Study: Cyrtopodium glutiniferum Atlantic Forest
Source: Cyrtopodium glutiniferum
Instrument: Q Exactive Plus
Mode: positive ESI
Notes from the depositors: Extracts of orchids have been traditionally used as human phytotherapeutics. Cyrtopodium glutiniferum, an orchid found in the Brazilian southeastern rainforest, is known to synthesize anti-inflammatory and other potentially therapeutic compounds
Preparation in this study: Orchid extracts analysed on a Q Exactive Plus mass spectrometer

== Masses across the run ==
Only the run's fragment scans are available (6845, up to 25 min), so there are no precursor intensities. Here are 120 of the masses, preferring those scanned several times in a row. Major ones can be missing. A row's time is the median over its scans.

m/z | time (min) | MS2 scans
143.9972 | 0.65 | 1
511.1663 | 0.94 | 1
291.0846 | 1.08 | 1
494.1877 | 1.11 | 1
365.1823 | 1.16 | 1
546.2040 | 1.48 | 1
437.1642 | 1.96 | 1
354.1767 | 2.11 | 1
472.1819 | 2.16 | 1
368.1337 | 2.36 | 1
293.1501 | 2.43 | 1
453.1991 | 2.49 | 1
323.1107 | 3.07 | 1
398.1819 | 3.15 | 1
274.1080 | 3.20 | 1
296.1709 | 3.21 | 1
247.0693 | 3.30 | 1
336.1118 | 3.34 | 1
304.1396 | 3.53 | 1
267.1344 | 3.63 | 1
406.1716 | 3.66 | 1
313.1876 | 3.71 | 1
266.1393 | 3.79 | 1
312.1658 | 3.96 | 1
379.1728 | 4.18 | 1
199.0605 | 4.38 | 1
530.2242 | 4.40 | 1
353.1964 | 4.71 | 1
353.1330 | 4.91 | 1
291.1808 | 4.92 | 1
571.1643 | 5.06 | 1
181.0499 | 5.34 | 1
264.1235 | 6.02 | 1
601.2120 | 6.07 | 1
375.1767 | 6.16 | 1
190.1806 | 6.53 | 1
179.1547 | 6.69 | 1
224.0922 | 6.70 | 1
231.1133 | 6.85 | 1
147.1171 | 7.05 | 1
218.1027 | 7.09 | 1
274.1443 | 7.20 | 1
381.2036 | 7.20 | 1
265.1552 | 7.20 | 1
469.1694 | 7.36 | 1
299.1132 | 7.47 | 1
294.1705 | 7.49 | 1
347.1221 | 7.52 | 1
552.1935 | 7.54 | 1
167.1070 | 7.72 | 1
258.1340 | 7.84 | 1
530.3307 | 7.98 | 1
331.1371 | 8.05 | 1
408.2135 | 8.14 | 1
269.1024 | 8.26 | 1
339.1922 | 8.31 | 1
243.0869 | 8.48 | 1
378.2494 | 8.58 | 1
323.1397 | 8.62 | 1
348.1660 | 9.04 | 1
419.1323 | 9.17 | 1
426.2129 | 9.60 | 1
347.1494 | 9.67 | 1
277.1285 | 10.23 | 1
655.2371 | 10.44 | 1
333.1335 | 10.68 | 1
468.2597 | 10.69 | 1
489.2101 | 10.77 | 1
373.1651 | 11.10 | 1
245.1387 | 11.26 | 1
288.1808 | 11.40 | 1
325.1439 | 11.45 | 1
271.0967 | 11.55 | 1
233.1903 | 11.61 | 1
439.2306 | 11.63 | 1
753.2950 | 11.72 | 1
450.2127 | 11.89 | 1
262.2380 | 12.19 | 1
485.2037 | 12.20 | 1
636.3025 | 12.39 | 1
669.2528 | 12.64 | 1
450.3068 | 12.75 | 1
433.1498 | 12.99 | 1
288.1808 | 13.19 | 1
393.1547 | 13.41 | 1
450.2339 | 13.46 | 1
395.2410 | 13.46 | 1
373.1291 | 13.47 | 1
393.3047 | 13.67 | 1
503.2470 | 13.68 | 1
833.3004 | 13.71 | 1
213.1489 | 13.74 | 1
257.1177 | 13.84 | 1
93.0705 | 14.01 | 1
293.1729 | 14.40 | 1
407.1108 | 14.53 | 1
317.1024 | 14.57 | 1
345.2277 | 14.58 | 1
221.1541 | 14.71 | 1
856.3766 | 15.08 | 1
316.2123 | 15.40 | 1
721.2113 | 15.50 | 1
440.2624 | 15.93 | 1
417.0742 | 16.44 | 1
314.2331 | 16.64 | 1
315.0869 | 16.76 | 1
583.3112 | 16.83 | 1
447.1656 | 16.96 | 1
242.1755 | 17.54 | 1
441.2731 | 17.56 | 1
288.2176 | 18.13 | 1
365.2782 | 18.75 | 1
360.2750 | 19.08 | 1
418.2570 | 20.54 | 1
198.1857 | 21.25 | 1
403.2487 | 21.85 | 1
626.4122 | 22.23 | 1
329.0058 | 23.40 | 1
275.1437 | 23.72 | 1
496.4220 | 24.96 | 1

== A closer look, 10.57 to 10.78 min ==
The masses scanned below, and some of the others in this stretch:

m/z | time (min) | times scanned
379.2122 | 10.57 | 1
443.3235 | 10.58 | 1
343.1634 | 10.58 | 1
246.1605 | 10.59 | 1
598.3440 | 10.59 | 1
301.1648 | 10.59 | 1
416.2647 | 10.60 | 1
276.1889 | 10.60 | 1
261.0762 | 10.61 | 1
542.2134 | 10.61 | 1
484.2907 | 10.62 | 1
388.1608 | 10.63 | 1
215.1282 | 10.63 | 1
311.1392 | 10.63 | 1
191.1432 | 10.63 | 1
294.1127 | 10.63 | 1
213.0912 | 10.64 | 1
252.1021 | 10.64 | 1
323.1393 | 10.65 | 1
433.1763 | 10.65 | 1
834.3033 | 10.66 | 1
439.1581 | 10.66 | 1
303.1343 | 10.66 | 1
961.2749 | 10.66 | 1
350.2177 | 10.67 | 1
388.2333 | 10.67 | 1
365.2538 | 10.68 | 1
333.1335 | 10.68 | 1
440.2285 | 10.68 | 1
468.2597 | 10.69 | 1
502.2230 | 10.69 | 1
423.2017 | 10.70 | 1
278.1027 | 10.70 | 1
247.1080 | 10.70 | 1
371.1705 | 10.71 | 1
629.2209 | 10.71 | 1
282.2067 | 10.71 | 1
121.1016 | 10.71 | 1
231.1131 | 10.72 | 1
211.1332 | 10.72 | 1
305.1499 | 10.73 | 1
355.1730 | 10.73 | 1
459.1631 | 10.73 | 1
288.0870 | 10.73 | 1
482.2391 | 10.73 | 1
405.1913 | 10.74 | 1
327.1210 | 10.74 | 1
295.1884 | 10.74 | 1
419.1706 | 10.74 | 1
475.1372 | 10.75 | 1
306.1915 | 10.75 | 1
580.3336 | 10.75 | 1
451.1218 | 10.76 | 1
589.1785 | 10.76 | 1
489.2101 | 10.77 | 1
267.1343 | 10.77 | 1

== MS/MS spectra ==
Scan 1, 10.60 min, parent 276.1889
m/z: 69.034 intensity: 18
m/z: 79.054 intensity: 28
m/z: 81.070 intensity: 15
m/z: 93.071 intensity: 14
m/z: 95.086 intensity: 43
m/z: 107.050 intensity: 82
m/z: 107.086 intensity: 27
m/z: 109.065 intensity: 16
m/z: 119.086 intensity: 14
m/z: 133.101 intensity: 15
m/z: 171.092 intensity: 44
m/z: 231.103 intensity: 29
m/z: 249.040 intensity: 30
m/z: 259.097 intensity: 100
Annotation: Fragments with one fitting formula: 69.034 C4H5O+.

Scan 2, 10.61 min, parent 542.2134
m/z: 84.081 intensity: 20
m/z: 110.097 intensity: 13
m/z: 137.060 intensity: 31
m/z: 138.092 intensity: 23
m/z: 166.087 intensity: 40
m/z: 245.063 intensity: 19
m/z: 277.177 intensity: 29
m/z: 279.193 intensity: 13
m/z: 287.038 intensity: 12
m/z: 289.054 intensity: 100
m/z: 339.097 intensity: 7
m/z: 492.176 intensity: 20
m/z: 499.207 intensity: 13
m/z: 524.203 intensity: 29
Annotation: Fragments with one fitting formula: 138.092 C8H12NO+, 110.097 C7H12N+, 84.081 C5H10N+.

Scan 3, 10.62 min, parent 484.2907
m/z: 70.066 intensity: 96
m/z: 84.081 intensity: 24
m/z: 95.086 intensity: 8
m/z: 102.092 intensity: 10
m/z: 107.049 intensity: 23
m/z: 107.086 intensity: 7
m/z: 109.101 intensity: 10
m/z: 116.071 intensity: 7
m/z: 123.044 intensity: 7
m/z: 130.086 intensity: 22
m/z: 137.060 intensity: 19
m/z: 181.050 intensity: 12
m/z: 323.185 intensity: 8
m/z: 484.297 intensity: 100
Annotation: Fragments with one fitting formula: 137.060 C8H9O2+, 123.044 C7H7O2+, 116.071 C5H10NO2+, 109.101 C8H13+, 107.086 C8H11+, 107.049 C7H7O+, 102.092 C5H12NO+, 95.086 C7H11+, 84.081 C5H10N+, 70.066 C4H8N+. Formula candidates: C25H42NO8+ 0.37.

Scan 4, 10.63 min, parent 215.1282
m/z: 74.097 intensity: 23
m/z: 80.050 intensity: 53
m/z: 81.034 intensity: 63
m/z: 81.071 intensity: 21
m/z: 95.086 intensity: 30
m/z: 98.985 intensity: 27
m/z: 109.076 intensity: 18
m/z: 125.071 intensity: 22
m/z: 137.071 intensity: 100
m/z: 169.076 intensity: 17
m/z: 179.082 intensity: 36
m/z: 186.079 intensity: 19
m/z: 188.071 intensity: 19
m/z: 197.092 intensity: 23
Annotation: Ion formula C11H19O4+; adduct and structure open. Another ion of the same compound would help confirm this.

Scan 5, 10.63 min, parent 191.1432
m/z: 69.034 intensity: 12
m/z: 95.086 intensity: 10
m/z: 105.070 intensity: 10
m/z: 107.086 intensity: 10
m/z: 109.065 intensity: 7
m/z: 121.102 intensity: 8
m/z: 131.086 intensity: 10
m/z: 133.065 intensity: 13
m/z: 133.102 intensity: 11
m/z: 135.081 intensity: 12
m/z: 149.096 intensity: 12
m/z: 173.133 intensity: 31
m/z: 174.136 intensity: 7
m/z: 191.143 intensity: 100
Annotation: Ion formula C13H19O+; adduct and structure open.
Fragment ions: 69.034 C4H5O+ | 95.086 C7H11+ (C6H8O lost) | 105.070 C8H9+ (C5H10O lost) | 107.086 C8H11+ (C5H8O lost) | 109.065 C7H9O+ (C6H10 lost) | 121.102 C9H13+ (C4H6O lost) | 131.086 C10H11+ (C3H8O lost) | 133.065 C9H9O+ (C4H10 lost) | 133.102 C10H13+ (C3H6O lost) | 135.081 C9H11O+ (C4H8 lost) | 149.096 C10H13O+ (C3H6 lost) | 173.133 C13H17+ (H2O lost) | 191.143 C13H19O+ precursor

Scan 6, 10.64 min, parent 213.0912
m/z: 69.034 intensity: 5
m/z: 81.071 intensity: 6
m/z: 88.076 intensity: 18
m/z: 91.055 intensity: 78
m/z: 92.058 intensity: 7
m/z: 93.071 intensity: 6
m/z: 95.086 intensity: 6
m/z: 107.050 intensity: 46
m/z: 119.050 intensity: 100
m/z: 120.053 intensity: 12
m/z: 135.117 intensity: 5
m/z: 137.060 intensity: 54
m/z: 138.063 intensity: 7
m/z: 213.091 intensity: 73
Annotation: Ion formula C14H13O2+; adduct and structure open.
Fragment ions: 69.034 C4H5O+ | 81.071 C6H9+ | 91.055 C7H7+ | 93.071 C7H9+ | 107.050 C7H7O+ | 119.050 C8H7O+ (C6H6O lost) | 137.060 C8H9O2+ (C6H4 lost) | 213.091 C14H13O2+ precursor

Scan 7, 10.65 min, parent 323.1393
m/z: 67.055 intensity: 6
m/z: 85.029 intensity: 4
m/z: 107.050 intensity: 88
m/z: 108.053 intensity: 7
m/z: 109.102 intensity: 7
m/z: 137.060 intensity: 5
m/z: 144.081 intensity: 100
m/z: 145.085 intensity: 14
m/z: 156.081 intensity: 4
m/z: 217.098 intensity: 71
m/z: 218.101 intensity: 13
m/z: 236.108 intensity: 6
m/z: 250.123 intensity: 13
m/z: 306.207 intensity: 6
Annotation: C19H19N2O3+; most likely C19H18N2O3 as [M+H]+. No structure assigned.
Fragment ions: 67.055 C5H7+ | 85.029 C4H5O2+ | 107.050 C7H7O+ | 109.102 C8H13+ | 137.060 C8H9O2+ | 144.081 C10H10N+ | 156.081 C11H10N+ | 217.098 C12H13N2O2+ | 236.108 C16H14NO+ (C3H5NO2 lost)
Structure candidates for C19H18N2O3 [M+H]+, most likely first: O=C(O)C1Cc2c([nH]c3ccccc23)CN1Cc1ccc(O)cc1, p=41% | none of these, p=59%

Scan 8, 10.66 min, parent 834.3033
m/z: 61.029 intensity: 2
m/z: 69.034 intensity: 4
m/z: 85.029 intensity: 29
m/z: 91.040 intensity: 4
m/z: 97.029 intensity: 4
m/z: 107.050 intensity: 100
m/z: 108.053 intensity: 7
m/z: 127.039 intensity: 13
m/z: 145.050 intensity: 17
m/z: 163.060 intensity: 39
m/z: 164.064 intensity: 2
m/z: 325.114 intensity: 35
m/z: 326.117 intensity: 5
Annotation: Tentative composition C36H52NO21+.
Fragment ions: 85.029 C4H5O2+ | 91.040 C3H7O3+ | 97.029 C5H5O2+ | 107.050 C7H7O+ | 127.039 C6H7O3+ | 145.050 C6H9O4+ | 163.060 C6H11O5+ | 325.114 C12H21O10+

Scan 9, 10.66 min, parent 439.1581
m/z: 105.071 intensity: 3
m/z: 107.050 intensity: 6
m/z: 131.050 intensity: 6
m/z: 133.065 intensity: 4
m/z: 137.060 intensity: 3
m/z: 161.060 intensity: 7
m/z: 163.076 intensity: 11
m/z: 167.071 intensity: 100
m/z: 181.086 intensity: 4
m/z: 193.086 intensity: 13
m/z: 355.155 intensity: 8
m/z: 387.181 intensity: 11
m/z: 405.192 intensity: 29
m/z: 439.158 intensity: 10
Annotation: Tentative composition C19H28NaO10+. Another ion of the same compound would help confirm this.
Fragment ions: 107.050 C7H7O+ | 131.050 C9H7O+ | 161.060 C10H9O2+ | 163.076 C10H11O2+ | 167.071 C9H11O3+ | 181.086 C10H13O3+ | 193.086 C11H13O3+ | 439.158 C19H28NaO10+ precursor

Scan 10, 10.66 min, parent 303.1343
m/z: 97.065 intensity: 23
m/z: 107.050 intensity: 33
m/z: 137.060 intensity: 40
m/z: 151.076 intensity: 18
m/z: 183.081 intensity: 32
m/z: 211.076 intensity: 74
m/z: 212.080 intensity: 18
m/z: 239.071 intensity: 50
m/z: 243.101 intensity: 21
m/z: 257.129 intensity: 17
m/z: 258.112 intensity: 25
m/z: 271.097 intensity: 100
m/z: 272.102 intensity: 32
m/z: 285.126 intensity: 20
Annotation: Ion formula C16H19N2O4+; adduct and structure open.
Fragment ions: 97.065 C6H9O+ | 107.050 C7H7O+ | 137.060 C8H9O2+ | 151.076 C9H11O2+ | 183.081 C13H11O+ | 211.076 C14H11O2+ (C2H8N2O2 lost) | 239.071 C15H11O3+

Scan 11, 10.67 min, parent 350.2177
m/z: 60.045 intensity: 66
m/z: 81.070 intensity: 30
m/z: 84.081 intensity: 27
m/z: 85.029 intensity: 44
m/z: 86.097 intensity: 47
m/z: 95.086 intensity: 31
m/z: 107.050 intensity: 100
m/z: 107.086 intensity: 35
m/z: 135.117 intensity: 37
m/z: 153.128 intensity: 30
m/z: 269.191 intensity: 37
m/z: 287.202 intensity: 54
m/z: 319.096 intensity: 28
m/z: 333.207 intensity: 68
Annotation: Ion formula C16H32NO7+; adduct and structure open.
Fragment ions: 81.070 C6H9+ | 85.029 C4H5O2+ | 95.086 C7H11+ | 107.050 C7H7O+ | 107.086 C8H11+ | 135.117 C10H15+ | 153.128 C10H17O+

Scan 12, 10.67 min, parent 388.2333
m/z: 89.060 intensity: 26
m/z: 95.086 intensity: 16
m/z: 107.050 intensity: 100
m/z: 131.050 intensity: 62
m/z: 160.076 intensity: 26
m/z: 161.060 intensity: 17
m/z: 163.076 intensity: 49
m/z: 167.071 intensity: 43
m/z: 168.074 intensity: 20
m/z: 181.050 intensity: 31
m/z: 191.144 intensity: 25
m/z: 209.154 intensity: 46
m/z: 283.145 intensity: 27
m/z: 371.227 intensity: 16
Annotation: Tentative composition C19H34NO7+.
Fragment ions: 89.060 C4H9O2+ | 95.086 C7H11+ | 107.050 C7H7O+ | 131.050 C9H7O+ | 160.076 C10H10NO+ | 161.060 C10H9O2+ | 163.076 C10H11O2+ | 167.071 C9H11O3+ | 181.050 C9H9O4+ | 191.144 C13H19O+ | 209.154 C13H21O2+

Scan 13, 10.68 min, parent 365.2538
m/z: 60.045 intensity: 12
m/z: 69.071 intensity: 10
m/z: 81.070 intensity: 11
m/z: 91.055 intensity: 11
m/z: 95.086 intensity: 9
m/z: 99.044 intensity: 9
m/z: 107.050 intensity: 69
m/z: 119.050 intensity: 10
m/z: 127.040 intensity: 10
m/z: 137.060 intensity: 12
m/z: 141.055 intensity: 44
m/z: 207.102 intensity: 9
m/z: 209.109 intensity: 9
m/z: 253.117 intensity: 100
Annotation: C18H37O7+; most likely C18H36O7 as [M+H]+. No structure assigned. Class: Fatty Acyls. This scan alone may not settle the call.
Fragment ions: 69.071 C5H9+ | 81.070 C6H9+ | 91.055 C7H7+ | 95.086 C7H11+ | 99.044 C5H7O2+ | 107.050 C7H7O+ | 119.050 C8H7O+ | 127.040 C6H7O3+ | 137.060 C8H9O2+ | 141.055 C7H9O3+

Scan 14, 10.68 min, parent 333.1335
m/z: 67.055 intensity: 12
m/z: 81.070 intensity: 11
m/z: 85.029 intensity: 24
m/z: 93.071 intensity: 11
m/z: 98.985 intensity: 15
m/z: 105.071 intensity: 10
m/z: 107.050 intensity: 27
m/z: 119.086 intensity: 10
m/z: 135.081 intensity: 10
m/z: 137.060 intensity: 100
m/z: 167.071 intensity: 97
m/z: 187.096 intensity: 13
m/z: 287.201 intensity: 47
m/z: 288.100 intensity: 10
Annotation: Tentative composition C18H21O6+.
Fragment ions: 67.055 C5H7+ | 81.070 C6H9+ | 85.029 C4H5O2+ | 93.071 C7H9+ | 105.071 C8H9+ | 107.050 C7H7O+ | 119.086 C9H11+ | 135.081 C9H11O+ | 137.060 C8H9O2+ | 167.071 C9H11O3+ | 187.096 C9H15O4+

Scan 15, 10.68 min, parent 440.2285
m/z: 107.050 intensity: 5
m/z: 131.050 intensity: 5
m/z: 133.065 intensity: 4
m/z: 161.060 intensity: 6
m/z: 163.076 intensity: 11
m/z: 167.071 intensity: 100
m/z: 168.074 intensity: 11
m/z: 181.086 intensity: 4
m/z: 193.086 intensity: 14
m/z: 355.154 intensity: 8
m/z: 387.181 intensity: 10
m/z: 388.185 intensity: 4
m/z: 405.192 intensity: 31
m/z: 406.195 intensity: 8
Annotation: [M+NH4]+ of C22H30O8; best candidate, uncertain: 5,5'-Dimethoxysecoisolariciresinol, COc1cc(CC(CO)C(CO)Cc2cc(OC)c(O)c(OC)c2)cc(OC)c1O. Class: Dibenzylbutane lignans.
Fragment ions: 107.050 C7H7O+ | 131.050 C9H7O+ | 133.065 C9H9O+ | 161.060 C10H9O2+ | 163.076 C10H11O2+ | 167.071 C9H11O3+ | 193.086 C11H13O3+ | 387.181 C22H27O6+ (2 H2O + NH3 lost) | 405.192 C22H29O7+ (H2O + NH3 lost)
Structure candidates for C22H30O8 [M+NH4]+, most likely first: 5,5'-Dimethoxysecoisolariciresinol, COc1cc(CC(CO)C(CO)Cc2cc(OC)c(O)c(OC)c2)cc(OC)c1O, p=53% | none of these, p=47%

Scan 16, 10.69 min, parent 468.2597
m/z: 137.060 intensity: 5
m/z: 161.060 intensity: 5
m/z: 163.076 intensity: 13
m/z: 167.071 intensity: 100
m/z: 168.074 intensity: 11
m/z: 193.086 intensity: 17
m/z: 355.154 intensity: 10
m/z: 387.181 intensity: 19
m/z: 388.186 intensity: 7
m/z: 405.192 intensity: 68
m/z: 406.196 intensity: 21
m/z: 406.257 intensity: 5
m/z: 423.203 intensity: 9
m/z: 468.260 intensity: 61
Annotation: C24H38NO8+; most likely C24H34O8 as [M+NH4]+. No structure assigned.
Fragment ions: 137.060 C8H9O2+ | 161.060 C10H9O2+ | 163.076 C10H11O2+ | 167.071 C9H11O3+ | 193.086 C11H13O3+ | 387.181 C22H27O6+ | 405.192 C22H29O7+ | 423.203 C22H31O8+ (C2H7N lost) | 468.260 C24H38NO8+ precursor
Structure candidates for C24H34O8 [M+NH4]+, most likely first: COCC(Cc1cc(OC)c(O)c(OC)c1)C(COC)Cc1cc(OC)c(O)c(OC)c1 (in silico), p=15% | none of these, p=85%

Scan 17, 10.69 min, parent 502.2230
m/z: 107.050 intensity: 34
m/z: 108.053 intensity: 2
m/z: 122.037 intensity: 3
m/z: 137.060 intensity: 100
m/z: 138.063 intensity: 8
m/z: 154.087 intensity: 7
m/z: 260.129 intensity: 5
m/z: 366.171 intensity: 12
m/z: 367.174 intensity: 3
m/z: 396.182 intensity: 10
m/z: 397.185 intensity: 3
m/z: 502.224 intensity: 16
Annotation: Fragments with one fitting formula: 154.087 C8H12NO2+, 107.050 C7H7O+. Formula candidates: C22H36N3O8S+ 0.16.

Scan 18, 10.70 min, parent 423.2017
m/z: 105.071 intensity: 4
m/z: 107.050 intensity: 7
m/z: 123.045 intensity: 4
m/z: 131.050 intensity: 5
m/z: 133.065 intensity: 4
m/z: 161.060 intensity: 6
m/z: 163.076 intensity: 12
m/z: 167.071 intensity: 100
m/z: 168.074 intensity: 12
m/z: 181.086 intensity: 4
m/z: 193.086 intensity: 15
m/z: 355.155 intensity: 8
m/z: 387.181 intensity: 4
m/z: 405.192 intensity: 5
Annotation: Appears at about the same time as scan 15, and the two masses fit one molecule, C22H30O8, as [M+NH4]+ there and [M+H]+ here. [M+H]+ of C22H30O8; best candidate, uncertain: 5,5'-Dimethoxysecoisolariciresinol, COc1cc(CC(CO)C(CO)Cc2cc(OC)c(O)c(OC)c2)cc(OC)c1O. Class: Dibenzylbutane lignans.
Fragment ions: 107.050 C7H7O+ | 131.050 C9H7O+ | 133.065 C9H9O+ | 161.060 C10H9O2+ | 163.076 C10H11O2+ | 167.071 C9H11O3+ | 193.086 C11H13O3+ | 387.181 C22H27O6+ (2 H2O lost) | 405.192 C22H29O7+ (H2O lost)
Structure candidates for C22H30O8 [M+H]+, most likely first: 5,5'-Dimethoxysecoisolariciresinol, COc1cc(CC(CO)C(CO)Cc2cc(OC)c(O)c(OC)c2)cc(OC)c1O, p=56% | none of these, p=44%

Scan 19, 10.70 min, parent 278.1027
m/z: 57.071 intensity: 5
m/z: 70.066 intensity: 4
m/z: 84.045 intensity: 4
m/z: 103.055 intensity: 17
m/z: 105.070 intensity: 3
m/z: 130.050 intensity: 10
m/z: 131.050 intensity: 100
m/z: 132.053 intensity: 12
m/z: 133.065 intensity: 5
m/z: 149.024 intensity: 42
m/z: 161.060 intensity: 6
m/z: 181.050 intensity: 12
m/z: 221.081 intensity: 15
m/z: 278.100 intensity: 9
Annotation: [M+H]+ of C14H15NO5; best candidate, uncertain: 2-[[(E)-3-phenylprop-2-enoyl]amino]pentanedioic acid, O=C(O)CCC(NC(=O)C=Cc1ccccc1)C(=O)O.
Fragment ions: 57.071 C4H9+ | 84.045 C4H6NO+ | 103.055 C8H7+ | 130.050 C5H8NO3+ | 131.050 C9H7O+ | 133.065 C9H9O+ | 149.024 C8H5O3+ | 161.060 C10H9O2+ | 181.050 C9H9O4+ (C5H7NO lost) | 221.081 C12H13O4+ (C2H3NO lost)
Structure candidates for C14H15NO5 [M+H]+, most likely first: 2-[[(E)-3-phenylprop-2-enoyl]amino]pentanedioic acid, O=C(O)CCC(NC(=O)C=Cc1ccccc1)C(=O)O, p=62% | none of these, p=38%

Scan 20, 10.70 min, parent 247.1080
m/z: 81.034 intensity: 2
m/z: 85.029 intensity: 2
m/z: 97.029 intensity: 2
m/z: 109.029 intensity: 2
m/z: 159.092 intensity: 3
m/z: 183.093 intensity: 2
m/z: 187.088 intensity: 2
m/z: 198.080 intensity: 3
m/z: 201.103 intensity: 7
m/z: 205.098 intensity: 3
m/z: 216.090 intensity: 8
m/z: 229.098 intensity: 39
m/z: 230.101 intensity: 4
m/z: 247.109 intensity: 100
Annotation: C13H15N2O3+; most likely C13H14N2O3 as [M+H]+. No structure assigned.
Fragment ions: 81.034 C5H5O+ | 85.029 C4H5O2+ | 97.029 C5H5O2+ | 109.029 C6H5O2+ | 159.092 C10H11N2+ (C3H4O3 lost) | 183.093 C12H11N2+ (CH2O2 + H2O lost) | 187.088 C11H11N2O+ (C2H4O2 lost) | 201.103 C12H13N2O+ (CH2O2 lost) | 205.098 C11H13N2O2+ (C2H2O lost) | 216.090 C12H12N2O2+• | 229.098 C13H13N2O2+ (H2O lost) | 247.109 C13H15N2O3+ precursor

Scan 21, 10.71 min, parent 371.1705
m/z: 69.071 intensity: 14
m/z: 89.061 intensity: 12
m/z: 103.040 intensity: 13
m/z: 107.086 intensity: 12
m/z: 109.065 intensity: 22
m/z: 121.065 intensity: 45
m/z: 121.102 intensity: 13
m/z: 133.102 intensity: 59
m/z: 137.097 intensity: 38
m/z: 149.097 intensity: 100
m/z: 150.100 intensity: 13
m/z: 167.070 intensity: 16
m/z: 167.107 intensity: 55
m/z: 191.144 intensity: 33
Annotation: C18H27O8+; most likely C18H26O8 as [M+H]+. No structure assigned.
Fragment ions: 69.071 C5H9+ | 89.061 C4H9O2+ | 103.040 C4H7O3+ | 107.086 C8H11+ | 109.065 C7H9O+ | 121.065 C8H9O+ | 121.102 C9H13+ | 133.102 C10H13+ | 137.097 C9H13O+ | 149.097 C10H13O+ | 167.070 C9H11O3+ | 167.107 C10H15O2+ | 191.144 C13H19O+

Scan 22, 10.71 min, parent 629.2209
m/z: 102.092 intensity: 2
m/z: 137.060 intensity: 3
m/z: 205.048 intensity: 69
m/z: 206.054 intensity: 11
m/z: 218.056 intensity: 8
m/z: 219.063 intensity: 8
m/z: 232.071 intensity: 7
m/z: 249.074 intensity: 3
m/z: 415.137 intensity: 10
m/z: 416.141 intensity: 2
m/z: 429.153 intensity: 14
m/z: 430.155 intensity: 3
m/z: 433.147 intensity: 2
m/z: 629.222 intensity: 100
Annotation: C30H38NaO13+; most likely C30H38O13 as [M+Na]+. No structure assigned.
Fragment ions: 137.060 C8H9O2+ | 205.048 C9H10NaO4+ | 218.056 C10H11NaO4+• | 219.063 C10H12NaO4+ | 629.222 C30H38NaO13+ precursor
Structure candidates for C30H38O13 [M+Na]+, most likely first: COc1cc(C(O)C(CO)Oc2c(OC)cc(C(O)C(CO)Oc3c(OC)cc(CO)cc3OC)cc2OC)ccc1O (in silico), p=19% | none of these, p=81%

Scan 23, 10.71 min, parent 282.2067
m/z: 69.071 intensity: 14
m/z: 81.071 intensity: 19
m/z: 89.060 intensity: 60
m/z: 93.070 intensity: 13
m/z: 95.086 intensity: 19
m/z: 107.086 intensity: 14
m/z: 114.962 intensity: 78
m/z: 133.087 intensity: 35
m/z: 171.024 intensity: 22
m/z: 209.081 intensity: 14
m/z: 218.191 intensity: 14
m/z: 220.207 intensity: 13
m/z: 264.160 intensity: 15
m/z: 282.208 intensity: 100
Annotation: Ion formula C16H28NO3+; adduct and structure open.
Fragment ions: 69.071 C5H9+ | 81.071 C6H9+ | 93.070 C7H9+ | 95.086 C7H11+ | 107.086 C8H11+ | 218.191 C15H24N+ (CH2O2 + H2O lost) | 220.207 C15H26N+ (CH2O3 lost) | 282.208 C16H28NO3+ precursor

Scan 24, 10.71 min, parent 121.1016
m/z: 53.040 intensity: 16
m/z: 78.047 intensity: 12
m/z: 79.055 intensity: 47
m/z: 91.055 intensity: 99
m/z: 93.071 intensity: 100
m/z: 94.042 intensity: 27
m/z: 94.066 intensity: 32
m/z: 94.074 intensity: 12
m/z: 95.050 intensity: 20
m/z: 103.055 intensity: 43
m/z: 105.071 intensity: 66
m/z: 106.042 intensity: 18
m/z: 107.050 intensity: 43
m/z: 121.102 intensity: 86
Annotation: Ion formula C9H13+; adduct and structure open.
Fragment ions: 53.040 C4H5+ (C5H8 lost) | 78.047 C6H6+• | 79.055 C6H7+ (C3H6 lost) | 91.055 C7H7+ (C2H6 lost) | 93.071 C7H9+ (C2H4 lost) | 105.071 C8H9+ (CH4 lost) | 121.102 C9H13+ precursor

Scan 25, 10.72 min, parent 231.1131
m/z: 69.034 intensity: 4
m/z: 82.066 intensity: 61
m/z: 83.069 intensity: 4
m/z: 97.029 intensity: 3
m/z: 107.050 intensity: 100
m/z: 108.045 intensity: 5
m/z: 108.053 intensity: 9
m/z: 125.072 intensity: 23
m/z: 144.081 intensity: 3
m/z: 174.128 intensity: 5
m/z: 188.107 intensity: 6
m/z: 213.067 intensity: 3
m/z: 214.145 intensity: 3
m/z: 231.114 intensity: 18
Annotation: C13H15N2O2+; most likely C13H14N2O2 as [M+H]+. No structure assigned.
Fragment ions: 82.066 C5H8N+ | 107.050 C7H7O+ | 108.045 C6H6NO+ | 125.072 C6H9N2O+ | 188.107 C12H14NO+ (HNCO lost) | 231.114 C13H15N2O2+ precursor
Structure candidates for C13H14N2O2 [M+H]+, most likely first: N-[(4-hydroxyphenyl)methyl]-1-methylpyrrole-2-carboxamide, Cn1cccc1C(=O)NCc1ccc(O)cc1, p=18% | none of these, p=82%

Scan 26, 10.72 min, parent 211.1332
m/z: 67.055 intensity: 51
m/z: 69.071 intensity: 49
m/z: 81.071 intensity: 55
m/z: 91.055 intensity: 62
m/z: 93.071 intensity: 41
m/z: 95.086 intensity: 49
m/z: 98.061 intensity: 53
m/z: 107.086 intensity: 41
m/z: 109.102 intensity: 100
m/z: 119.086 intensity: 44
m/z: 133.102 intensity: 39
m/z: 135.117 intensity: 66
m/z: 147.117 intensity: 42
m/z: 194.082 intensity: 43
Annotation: Ion formula C12H19O3+; adduct and structure open.
Fragment ions: 67.055 C5H7+ | 69.071 C5H9+ | 81.071 C6H9+ | 91.055 C7H7+ | 93.071 C7H9+ | 95.086 C7H11+ | 107.086 C8H11+ | 109.102 C8H13+ | 119.086 C9H11+ (C3H8O3 lost) | 133.102 C10H13+ (C2H6O3 lost) | 135.117 C10H15+ (C2H4O3 lost) | 147.117 C11H15+ (CH2O2 + H2O lost)

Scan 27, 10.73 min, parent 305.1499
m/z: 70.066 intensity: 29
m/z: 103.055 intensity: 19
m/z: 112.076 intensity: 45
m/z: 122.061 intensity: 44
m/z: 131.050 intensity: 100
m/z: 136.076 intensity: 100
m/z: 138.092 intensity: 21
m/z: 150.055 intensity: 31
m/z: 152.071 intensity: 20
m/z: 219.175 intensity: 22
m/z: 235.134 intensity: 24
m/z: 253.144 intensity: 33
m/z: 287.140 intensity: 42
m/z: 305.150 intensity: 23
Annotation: Tentative composition C16H21N2O4+.
Fragment ions: 70.066 C4H8N+ | 103.055 C8H7+ | 112.076 C6H10NO+ | 122.061 C7H8NO+ | 131.050 C9H7O+ | 136.076 C8H10NO+ | 138.092 C8H12NO+ | 150.055 C8H8NO2+ | 152.071 C8H10NO2+ | 235.134 C14H19O3+ (C2H2N2O lost) | 287.140 C16H19N2O3+ (H2O lost) | 305.150 C16H21N2O4+ precursor

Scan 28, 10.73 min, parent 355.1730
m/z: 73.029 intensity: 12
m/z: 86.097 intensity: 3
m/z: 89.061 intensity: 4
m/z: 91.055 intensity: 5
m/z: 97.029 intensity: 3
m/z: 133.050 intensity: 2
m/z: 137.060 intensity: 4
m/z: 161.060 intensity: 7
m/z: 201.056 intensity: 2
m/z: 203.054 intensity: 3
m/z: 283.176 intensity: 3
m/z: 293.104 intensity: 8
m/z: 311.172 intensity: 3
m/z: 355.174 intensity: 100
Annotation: Fragments with one fitting formula: 133.050 C5H9O4+, 97.029 C5H5O2+, 91.055 C7H7+, 89.061 C4H9O2+, 86.097 C5H12N+, 73.029 C3H5O2+.

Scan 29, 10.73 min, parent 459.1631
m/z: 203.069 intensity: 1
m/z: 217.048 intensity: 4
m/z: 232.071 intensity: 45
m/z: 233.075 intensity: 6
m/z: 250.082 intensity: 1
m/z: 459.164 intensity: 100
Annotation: C22H28NaO9+; most likely C22H28O9 as [M+Na]+. No structure assigned.
Fragment ions: 217.048 C10H10NaO4+ | 232.071 C11H13NaO4+• | 459.164 C22H28NaO9+ precursor
Structure candidates for C22H28O9 [M+Na]+, most likely first: COc1cc(C(O)C(CO)Oc2c(OC)cc(C=CCO)cc2OC)cc(OC)c1O, p=49% | none of these, p=51%

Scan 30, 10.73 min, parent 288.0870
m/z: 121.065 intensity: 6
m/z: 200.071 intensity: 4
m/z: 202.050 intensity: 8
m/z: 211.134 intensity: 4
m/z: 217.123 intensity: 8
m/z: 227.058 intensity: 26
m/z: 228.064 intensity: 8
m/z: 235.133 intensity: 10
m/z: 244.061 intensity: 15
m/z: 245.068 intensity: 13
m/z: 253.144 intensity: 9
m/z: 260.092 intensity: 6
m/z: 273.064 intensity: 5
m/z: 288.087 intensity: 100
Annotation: C15H14NO5+; most likely C15H13NO5 as [M+H]+. No structure assigned.
Fragment ions: 121.065 C8H9O+ | 200.071 C12H10NO2+ (C3H4O3 lost) | 202.050 C11H8NO3+ (C4H6O2 lost) | 227.058 C13H9NO3+• | 244.061 C13H10NO4+ (C2H4O lost) | 260.092 C14H14NO4+ (CO lost) | 273.064 C14H11NO5+• | 288.087 C15H14NO5+ precursor

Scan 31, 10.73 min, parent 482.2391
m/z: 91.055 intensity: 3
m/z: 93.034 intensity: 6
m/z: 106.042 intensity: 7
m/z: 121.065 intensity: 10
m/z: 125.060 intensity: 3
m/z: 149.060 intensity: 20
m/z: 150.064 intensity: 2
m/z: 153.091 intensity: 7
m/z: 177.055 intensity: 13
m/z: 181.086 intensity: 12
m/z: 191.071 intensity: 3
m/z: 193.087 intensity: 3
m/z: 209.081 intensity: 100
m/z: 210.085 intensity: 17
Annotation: C24H36NO9+; most likely C24H32O9 as [M+NH4]+. No structure assigned.
Fragment ions: 93.034 C6H5O+ | 121.065 C8H9O+ | 149.060 C9H9O2+ | 153.091 C9H13O2+ | 177.055 C10H9O3+ | 181.086 C10H13O3+ | 209.081 C11H13O4+

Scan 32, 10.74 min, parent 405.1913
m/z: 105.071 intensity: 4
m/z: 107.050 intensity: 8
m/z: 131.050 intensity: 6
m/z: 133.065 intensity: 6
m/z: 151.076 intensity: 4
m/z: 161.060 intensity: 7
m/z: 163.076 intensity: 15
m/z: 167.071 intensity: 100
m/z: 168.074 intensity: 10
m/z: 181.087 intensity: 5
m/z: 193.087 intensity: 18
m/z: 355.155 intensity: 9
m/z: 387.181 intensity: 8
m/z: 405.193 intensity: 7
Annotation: Comes out with scan 15, and together they fit one molecule, C22H30O8, as [M+NH4]+ there and [M+H-H2O]+ here. So this ion is probably C22H29O7+.
Fragment ions: 107.050 C7H7O+ | 131.050 C9H7O+ | 133.065 C9H9O+ | 161.060 C10H9O2+ | 163.076 C10H11O2+ | 167.071 C9H11O3+ | 181.087 C10H13O3+ | 193.087 C11H13O3+ | 355.155 C21H23O5+ | 387.181 C22H27O6+ (H2O lost) | 405.193 C22H29O7+ precursor

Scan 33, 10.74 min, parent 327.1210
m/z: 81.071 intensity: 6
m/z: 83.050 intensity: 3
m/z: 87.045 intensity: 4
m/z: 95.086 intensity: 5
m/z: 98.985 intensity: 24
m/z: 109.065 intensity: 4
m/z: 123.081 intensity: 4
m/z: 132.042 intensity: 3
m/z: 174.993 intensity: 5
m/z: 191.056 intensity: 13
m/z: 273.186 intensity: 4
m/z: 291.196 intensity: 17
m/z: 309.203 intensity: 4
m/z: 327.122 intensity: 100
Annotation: Fragments with one fitting formula: 123.081 C8H11O+, 109.065 C7H9O+, 95.086 C7H11+, 87.045 C4H7O2+, 83.050 C5H7O+, 81.071 C6H9+.

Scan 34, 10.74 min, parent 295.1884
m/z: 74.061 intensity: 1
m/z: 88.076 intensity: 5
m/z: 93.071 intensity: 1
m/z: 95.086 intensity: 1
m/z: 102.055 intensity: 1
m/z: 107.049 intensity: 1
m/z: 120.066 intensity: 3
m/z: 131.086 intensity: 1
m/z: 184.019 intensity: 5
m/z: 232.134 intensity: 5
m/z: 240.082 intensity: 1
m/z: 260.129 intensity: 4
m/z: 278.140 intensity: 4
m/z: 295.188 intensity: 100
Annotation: Fragments with one fitting formula: 120.066 C4H10NO3+, 102.055 C4H8NO2+, 95.086 C7H11+, 93.071 C7H9+, 88.076 C4H10NO+, 74.061 C3H8NO+.

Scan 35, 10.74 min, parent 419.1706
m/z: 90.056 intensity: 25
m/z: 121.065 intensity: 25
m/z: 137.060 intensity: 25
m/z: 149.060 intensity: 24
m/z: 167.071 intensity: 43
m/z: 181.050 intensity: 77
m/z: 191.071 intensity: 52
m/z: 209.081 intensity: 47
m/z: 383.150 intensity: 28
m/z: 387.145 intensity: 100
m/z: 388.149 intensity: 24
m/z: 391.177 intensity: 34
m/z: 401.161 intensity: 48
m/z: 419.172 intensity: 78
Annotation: C22H27O8+; most likely C22H26O8 as [M+H]+. No structure assigned.
Fragment ions: 121.065 C8H9O+ | 137.060 C8H9O2+ | 149.060 C9H9O2+ | 167.071 C9H11O3+ | 181.050 C9H9O4+ | 191.071 C11H11O3+ | 209.081 C11H13O4+ | 383.150 C22H23O6+ (2 H2O lost) | 387.145 C21H23O7+ (CH4O lost) | 391.177 C21H27O7+ (CO lost) | 401.161 C22H25O7+ (H2O lost) | 419.172 C22H27O8+ precursor
Structure candidates for C22H26O8 [M+H]+, most likely first: syringaresinol, COc1cc(C2OCC3C(c4cc(OC)c(O)c(OC)c4)OCC23)cc(OC)c1O, p=10% | none of these, p=90%

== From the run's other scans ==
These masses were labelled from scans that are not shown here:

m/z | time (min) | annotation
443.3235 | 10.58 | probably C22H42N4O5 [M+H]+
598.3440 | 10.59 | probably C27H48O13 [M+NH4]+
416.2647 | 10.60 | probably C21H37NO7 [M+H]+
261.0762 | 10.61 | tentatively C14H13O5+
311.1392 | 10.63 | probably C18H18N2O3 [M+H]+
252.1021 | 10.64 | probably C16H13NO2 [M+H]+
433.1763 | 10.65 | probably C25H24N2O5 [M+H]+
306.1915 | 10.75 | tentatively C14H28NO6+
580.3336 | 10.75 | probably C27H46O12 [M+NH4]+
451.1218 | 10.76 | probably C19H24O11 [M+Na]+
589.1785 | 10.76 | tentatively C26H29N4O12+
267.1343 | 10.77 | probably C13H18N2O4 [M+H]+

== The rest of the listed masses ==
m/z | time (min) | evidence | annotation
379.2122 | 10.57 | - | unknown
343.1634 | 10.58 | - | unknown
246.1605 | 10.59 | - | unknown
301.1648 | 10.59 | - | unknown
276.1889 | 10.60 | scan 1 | unknown
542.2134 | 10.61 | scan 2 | unknown
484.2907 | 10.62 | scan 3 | unknown
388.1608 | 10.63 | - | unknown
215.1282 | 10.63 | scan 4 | probably C11H19O4+
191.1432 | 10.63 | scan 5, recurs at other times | C13H19O+ (perhaps background, or a peak's tail)
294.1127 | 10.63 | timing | probably [M+H-NH3]+ of the molecule that gives 311.1392 (C18H18N2O3)
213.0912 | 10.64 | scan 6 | C14H13O2+
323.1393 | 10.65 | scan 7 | probably C19H18N2O3 [M+H]+
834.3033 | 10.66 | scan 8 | tentatively C36H52NO21+
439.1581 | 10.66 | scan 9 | tentatively C19H28NaO10+
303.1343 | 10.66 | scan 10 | C16H19N2O4+
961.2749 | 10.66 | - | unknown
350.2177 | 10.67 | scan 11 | C16H32NO7+
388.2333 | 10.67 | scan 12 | tentatively C19H34NO7+
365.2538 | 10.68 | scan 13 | probably C18H36O7 [M+H]+
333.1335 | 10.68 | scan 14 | tentatively C18H21O6+
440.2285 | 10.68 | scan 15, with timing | probably [M+NH4]+ of the molecule that gives 423.2017 (tentatively 5,5'-Dimethoxysecoisolariciresinol)
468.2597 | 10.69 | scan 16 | probably C24H34O8 [M+NH4]+
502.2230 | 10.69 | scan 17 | unknown
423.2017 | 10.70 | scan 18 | tentatively 5,5'-Dimethoxysecoisolariciresinol, C22H30O8 [M+H]+
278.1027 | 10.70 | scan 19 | tentatively 2-[[(E)-3-phenylprop-2-enoyl]amino]pentanedioic acid, C14H15NO5 [M+H]+
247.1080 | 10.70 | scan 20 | probably C13H14N2O3 [M+H]+
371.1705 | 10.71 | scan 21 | probably C18H26O8 [M+H]+
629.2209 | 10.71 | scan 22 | probably C30H38O13 [M+Na]+
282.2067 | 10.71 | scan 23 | C16H28NO3+
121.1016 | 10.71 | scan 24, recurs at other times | C9H13+ (perhaps background, or a peak's tail)
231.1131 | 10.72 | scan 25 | probably C13H14N2O2 [M+H]+
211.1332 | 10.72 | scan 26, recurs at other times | C12H19O3+ (perhaps background, or a peak's tail)
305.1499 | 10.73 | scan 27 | tentatively C16H21N2O4+
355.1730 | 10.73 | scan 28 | unknown
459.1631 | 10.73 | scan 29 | probably C22H28O9 [M+Na]+
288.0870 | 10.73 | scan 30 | probably C15H13NO5 [M+H]+
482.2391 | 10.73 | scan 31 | probably C24H32O9 [M+NH4]+
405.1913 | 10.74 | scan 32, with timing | probably [M+H-H2O]+ of the molecule that gives 423.2017 (tentatively 5,5'-Dimethoxysecoisolariciresinol)
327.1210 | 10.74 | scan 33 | unknown
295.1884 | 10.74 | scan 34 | unknown
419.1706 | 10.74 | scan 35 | probably C22H26O8 [M+H]+
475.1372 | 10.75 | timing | probably [M+K]+ of the molecule that gives 459.1631 (C22H28O9)
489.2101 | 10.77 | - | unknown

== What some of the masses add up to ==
- At 10.63 min, 2 masses probably come from one molecule, C18H18N2O3: 311.1392 [M+H]+ and 294.1127 [M+H-NH3]+.
- At 10.70 min, 3 masses probably come from one molecule, tentatively 5,5'-Dimethoxysecoisolariciresinol (C22H30O8): 423.2017 [M+H]+, 440.2285 [M+NH4]+ and 405.1913 [M+H-H2O]+.
- At 10.73 min, 2 masses probably come from one molecule, C22H28O9: 459.1631 [M+Na]+ and 475.1372 [M+K]+.